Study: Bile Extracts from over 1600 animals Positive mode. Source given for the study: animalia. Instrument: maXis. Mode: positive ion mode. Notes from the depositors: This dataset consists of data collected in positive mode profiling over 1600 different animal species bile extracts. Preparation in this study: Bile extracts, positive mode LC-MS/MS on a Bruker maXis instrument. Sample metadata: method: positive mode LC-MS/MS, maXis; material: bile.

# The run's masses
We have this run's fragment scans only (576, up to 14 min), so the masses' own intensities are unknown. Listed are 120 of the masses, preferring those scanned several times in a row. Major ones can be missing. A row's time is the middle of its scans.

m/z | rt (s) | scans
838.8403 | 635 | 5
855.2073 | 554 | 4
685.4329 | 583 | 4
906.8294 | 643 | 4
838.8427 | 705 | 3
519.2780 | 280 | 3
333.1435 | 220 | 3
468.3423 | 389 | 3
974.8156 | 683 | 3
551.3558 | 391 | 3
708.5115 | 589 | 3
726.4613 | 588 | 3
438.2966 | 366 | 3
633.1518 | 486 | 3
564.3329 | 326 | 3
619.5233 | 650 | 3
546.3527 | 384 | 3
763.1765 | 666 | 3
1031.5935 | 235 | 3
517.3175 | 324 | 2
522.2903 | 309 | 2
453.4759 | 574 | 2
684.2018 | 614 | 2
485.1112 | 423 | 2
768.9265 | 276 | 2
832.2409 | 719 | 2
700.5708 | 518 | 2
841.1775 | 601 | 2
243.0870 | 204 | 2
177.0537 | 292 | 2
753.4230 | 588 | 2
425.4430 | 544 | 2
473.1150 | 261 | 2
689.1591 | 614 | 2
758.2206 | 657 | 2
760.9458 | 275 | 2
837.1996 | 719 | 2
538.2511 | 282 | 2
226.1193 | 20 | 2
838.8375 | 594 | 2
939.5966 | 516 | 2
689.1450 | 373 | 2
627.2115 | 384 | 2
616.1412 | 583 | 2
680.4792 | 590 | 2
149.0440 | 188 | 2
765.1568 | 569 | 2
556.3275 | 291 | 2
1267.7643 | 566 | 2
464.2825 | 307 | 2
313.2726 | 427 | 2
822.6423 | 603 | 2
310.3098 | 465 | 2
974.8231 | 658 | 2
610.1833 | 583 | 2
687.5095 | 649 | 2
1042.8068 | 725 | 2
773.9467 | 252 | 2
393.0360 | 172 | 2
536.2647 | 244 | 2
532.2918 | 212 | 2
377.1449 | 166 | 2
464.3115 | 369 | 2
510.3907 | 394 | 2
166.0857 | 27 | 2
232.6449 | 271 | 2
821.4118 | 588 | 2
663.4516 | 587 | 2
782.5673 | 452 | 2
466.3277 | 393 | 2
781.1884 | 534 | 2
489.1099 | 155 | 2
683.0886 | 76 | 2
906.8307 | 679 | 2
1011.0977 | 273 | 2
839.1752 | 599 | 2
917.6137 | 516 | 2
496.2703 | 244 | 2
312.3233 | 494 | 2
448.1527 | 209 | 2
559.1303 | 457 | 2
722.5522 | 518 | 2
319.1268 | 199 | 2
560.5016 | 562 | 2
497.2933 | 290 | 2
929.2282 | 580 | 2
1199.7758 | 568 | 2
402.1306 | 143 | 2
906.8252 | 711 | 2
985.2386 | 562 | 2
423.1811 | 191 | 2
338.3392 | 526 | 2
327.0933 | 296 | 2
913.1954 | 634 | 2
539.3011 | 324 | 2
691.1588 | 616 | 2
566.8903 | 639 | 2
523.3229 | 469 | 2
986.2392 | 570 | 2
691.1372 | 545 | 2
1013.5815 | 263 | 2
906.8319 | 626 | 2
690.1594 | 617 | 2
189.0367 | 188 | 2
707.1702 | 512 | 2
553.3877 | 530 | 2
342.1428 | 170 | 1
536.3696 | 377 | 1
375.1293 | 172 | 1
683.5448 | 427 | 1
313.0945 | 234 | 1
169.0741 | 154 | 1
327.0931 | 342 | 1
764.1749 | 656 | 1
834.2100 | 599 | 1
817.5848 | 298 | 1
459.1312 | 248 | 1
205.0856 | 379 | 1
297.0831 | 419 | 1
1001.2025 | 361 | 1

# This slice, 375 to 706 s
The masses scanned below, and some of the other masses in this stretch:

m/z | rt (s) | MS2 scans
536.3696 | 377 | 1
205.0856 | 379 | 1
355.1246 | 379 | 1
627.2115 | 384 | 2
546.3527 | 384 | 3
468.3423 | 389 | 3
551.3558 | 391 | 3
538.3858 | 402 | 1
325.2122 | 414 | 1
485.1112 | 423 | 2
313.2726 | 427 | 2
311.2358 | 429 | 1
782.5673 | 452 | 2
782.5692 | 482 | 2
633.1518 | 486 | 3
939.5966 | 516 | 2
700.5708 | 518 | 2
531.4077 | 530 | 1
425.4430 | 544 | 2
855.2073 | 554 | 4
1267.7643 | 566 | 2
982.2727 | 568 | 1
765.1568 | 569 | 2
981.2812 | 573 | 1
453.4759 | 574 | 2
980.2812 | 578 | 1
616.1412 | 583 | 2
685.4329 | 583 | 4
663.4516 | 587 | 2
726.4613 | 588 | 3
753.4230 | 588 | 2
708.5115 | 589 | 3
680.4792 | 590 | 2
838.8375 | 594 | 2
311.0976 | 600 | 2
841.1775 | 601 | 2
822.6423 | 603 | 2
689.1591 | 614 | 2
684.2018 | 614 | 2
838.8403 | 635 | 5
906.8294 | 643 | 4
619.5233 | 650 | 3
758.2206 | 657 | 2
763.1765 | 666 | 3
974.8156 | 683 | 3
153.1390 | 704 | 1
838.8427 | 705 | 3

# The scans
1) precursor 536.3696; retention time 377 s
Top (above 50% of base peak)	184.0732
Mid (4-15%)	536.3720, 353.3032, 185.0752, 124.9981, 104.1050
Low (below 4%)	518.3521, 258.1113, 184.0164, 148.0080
Level 3: LPC 19:1 | C27H54NO7P | [M+H]+. Double-bond position and branching are not determined.
Annotated peaks: 536.3720: C27H55NO7P+ (precursor) | 353.3032: C22H41O3+ | 184.0732: C5H15NO4P+

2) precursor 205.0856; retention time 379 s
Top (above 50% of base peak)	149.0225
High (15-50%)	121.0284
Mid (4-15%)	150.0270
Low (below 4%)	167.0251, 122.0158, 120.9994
Composition C12H13O3+; not identified further.
Possible structures for C12H14O4 [M+H-H2O]+ (probability): Monobutyl phthalate, CCCCOC(=O)c1ccccc1C(=O)O (0.42) | other (0.58)
Annotated peaks: 149.0225: C8H5O3+ (loss of C4H8) | 121.0284: C7H5O2+ (loss of C5H8O)

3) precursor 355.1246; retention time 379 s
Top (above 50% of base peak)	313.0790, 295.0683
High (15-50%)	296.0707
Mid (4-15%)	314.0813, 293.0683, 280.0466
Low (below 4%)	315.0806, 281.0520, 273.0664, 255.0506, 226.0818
Ion C17H18F3N2O3+, likely [M+H]+ of C17H17F3N2O3; structure open. Likely class: Benzene and substituted derivatives.
Annotated peaks: 313.0790: C14H12F3N2O3+ (loss of C3H6) | 295.0683: C14H10F3N2O2+ (loss of C3H8O)

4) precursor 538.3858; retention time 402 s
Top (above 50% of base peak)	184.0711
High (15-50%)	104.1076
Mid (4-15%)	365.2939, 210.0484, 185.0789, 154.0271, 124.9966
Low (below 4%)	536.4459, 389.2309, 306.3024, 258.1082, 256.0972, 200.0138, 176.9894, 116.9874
Level 3: LPC 19:0 | C27H56NO7P | [M+H]+. The spectrum gives chain length, not branching or attachment site.
Annotated peaks: 185.0789: C9H13O4+

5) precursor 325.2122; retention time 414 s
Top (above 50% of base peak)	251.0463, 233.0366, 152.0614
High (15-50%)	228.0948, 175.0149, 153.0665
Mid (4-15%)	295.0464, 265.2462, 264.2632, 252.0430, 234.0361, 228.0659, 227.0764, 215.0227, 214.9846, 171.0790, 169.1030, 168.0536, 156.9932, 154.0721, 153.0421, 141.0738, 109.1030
Composition C20H30NaO2+; not identified further. This ion alone may not settle the call. Some main peaks are unassigned, so the spectrum may be mixed.

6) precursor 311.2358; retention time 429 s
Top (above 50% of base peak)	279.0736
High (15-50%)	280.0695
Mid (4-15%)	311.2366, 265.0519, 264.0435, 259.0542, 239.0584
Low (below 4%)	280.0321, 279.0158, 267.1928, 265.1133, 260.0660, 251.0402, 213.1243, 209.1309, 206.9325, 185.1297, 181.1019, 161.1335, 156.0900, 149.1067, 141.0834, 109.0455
Tentative composition C22H31O+. This ion alone may not settle the call. Some main peaks are unassigned, so the spectrum may be mixed.

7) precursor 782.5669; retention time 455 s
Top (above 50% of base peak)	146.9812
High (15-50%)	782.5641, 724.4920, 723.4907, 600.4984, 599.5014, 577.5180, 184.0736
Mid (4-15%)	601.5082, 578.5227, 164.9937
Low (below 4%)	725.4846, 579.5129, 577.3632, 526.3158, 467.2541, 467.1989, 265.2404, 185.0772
Ion C42H82NNaO8P+, likely [M+Na]+ of C42H82NO8P; structure open. Likely class: Glycerophospholipids.
Annotated peaks: 782.5641: C42H82NNaO8P+ (precursor) | 723.4907: C39H73NaO8P+ (loss of C3H9N) | 599.5014: C39H67O4+ | 577.5180: C37H69O4+ | 146.9812: C2H5NaO4P+

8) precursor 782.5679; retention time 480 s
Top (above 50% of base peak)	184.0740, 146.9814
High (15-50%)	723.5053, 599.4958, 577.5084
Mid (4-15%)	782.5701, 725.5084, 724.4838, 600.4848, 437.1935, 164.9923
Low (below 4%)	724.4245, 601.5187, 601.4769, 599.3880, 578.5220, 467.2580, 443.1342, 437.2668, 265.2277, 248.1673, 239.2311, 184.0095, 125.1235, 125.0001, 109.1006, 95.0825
Composition C42H82NNaO8P+; not identified further. Likely class: Glycerophospholipids.
Annotated peaks: 782.5701: C42H82NNaO8P+ (precursor) | 724.4838: C38H72NNaO8P+ (loss of C4H10) | 599.4958: C37H68NaO4+ | 164.9923: C2H7NaO5P+ | 146.9814: C2H5NaO4P+

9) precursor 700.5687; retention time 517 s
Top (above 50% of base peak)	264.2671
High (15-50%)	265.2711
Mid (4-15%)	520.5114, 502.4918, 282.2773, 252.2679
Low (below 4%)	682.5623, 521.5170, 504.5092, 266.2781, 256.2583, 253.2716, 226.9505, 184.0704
The fragments point to hexosylceramide: HexCer 18:1;O2/16:0, C40H77NO8, [M+H]+. Double-bond positions are not determined.
Annotated peaks: 282.2773: C18H36NO+ | 264.2671: C18H34N+ | 252.2679: C17H34N+

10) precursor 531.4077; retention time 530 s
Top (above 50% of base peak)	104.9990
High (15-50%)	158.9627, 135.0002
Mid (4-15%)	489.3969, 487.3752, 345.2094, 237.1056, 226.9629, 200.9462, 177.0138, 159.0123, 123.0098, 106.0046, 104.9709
Tentative composition C30H59O5S+. Likely class: Carboxylic acids and derivatives.
Possible structures for C30H58O5S [M+H]+ (probability): Didodecyl 3,3'-sulphinylbispropionate, CCCCCCCCCCCCOC(=O)CC[S+]([O-])CCC(=O)OCCCCCCCCCCCC (0.29) | CCCCCCCCCCCCOC(=O)CCSCC(O)C(=O)OCCCCCCCCCCCC (0.04) | other (0.67)
Annotated peaks: 489.3969: C28H57O4S+ (loss of C2H2O) | 345.2094: C18H33O4S+ | 123.0098: C3H7O3S+ | 104.9990: C3H5O2S+

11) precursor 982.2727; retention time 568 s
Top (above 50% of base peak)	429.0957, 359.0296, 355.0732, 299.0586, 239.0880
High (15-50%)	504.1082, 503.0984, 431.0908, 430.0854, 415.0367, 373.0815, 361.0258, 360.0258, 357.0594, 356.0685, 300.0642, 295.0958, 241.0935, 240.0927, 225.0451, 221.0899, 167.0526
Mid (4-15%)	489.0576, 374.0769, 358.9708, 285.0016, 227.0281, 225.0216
Likely siloxane background ion.

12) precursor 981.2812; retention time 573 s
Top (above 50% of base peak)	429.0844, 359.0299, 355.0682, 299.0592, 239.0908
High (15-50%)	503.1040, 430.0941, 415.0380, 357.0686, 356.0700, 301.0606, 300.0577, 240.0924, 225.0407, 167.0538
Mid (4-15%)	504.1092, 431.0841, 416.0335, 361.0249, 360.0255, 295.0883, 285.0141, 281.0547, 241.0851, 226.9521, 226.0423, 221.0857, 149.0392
Likely siloxane background ion.

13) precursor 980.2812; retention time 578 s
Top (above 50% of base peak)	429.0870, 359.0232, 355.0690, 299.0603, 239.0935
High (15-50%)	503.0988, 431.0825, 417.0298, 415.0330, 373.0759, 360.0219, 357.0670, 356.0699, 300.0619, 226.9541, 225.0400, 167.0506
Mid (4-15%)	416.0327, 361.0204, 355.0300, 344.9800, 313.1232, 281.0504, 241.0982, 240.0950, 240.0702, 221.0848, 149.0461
Likely siloxane background ion.

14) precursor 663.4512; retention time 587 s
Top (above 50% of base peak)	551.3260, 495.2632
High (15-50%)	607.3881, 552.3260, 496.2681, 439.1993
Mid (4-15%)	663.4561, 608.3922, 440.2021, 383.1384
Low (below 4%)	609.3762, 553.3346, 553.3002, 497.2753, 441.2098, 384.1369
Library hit: Tris(2,4-di-tert-butylphenyl)phosphate; C42H63O4P; [M+H]+; CC(C)(C)c1ccc(OP(=O)(Oc2ccc(C(C)(C)C)cc2C(C)(C)C)Oc2ccc(C(C)(C)C)cc2C(C)(C)C)c(C(C)(C)C)c1.
Annotated peaks: 663.4561: C42H64O4P+ (precursor) | 607.3881: C38H56O4P+ (loss of C4H8) | 551.3260: C34H48O4P+ | 495.2632: C30H40O4P+ | 439.1993: C26H32O4P+ | 383.1384: C22H24O4P+

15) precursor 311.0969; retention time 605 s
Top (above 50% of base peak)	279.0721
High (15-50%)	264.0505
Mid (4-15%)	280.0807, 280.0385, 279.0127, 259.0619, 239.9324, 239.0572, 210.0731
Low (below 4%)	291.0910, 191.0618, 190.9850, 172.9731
Tentatively COC(=O)c1cccnc1Nc1cccc(C(F)(F)F)c1C (C15H13F3N2O2, [M+H]+).
Possible structures for C15H13F3N2O2 [M+H]+ (probability): COC(=O)c1cccnc1Nc1cccc(C(F)(F)F)c1C (0.68) | other (0.32)
Annotated peaks: 279.0721: C14H10F3N2O+ (loss of CH4O)

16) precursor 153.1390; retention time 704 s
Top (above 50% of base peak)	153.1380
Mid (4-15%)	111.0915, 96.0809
Composition C9H17N2+; not identified further.
Annotated peaks: 153.1380: C9H17N2+ (precursor) | 111.0915: C6H11N2+ (loss of C3H6) | 96.0809: C6H10N+ (loss of C3H7N)

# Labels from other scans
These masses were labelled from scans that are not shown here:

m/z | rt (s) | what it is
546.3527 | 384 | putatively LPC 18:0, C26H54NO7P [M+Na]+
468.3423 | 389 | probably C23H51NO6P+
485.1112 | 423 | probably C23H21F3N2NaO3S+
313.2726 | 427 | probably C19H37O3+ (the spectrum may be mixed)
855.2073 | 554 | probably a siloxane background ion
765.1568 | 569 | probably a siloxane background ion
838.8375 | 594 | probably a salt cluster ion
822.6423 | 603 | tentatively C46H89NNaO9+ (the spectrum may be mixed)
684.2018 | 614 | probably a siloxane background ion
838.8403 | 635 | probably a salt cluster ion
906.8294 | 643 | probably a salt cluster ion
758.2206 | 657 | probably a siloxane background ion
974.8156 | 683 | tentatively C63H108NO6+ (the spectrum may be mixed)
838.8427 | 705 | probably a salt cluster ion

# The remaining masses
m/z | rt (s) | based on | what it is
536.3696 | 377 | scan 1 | LPC 19:1, C27H54NO7P [M+H]+
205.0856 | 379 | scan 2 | C12H13O3+
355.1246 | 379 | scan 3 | probably C17H17F3N2O3 [M+H]+
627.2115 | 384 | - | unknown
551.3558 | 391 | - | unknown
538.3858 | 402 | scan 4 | LPC 19:0, C27H56NO7P [M+H]+
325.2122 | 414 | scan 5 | probably C20H30NaO2+ (the spectrum may be mixed)
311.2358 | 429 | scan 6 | tentatively C22H31O+ (the spectrum may be mixed)
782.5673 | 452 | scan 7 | probably C42H82NO8P [M+Na]+
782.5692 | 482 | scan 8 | C42H82NNaO8P+
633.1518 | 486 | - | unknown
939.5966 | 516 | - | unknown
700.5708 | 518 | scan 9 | HexCer 18:1;O2/16:0, C40H77NO8 [M+H]+
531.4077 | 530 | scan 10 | tentatively C30H59O5S+
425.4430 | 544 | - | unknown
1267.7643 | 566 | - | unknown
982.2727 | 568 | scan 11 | probably a siloxane background ion
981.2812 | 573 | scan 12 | probably a siloxane background ion
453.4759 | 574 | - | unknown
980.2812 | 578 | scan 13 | probably a siloxane background ion
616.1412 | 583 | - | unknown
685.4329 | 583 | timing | probably [M+Na]+ of the molecule that gives 663.4516 (putatively Tris(2,4-di-tert-butylphenyl)phosphate), usually a lab contaminant
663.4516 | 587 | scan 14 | putatively Tris(2,4-di-tert-butylphenyl)phosphate, C42H63O4P [M+H]+, usually a lab contaminant
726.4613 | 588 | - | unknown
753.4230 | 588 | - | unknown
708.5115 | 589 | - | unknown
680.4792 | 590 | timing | probably [M+NH4]+ of the molecule that gives 663.4516 (putatively Tris(2,4-di-tert-butylphenyl)phosphate), usually a lab contaminant
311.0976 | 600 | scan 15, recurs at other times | tentatively COC(=O)c1cccnc1Nc1cccc(C(F)(F)F)c1C, C15H13F3N2O2 [M+H]+ (perhaps background, or a peak's tail)
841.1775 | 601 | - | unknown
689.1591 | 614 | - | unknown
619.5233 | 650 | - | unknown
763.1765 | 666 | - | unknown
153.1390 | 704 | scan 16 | C9H17N2+

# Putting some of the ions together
- At 587 s, 3 masses probably come from one molecule, putatively Tris(2,4-di-tert-butylphenyl)phosphate (C42H63O4P), usually a lab contaminant: 663.4516 [M+H]+, 685.4329 [M+Na]+ and 680.4792 [M+NH4]+.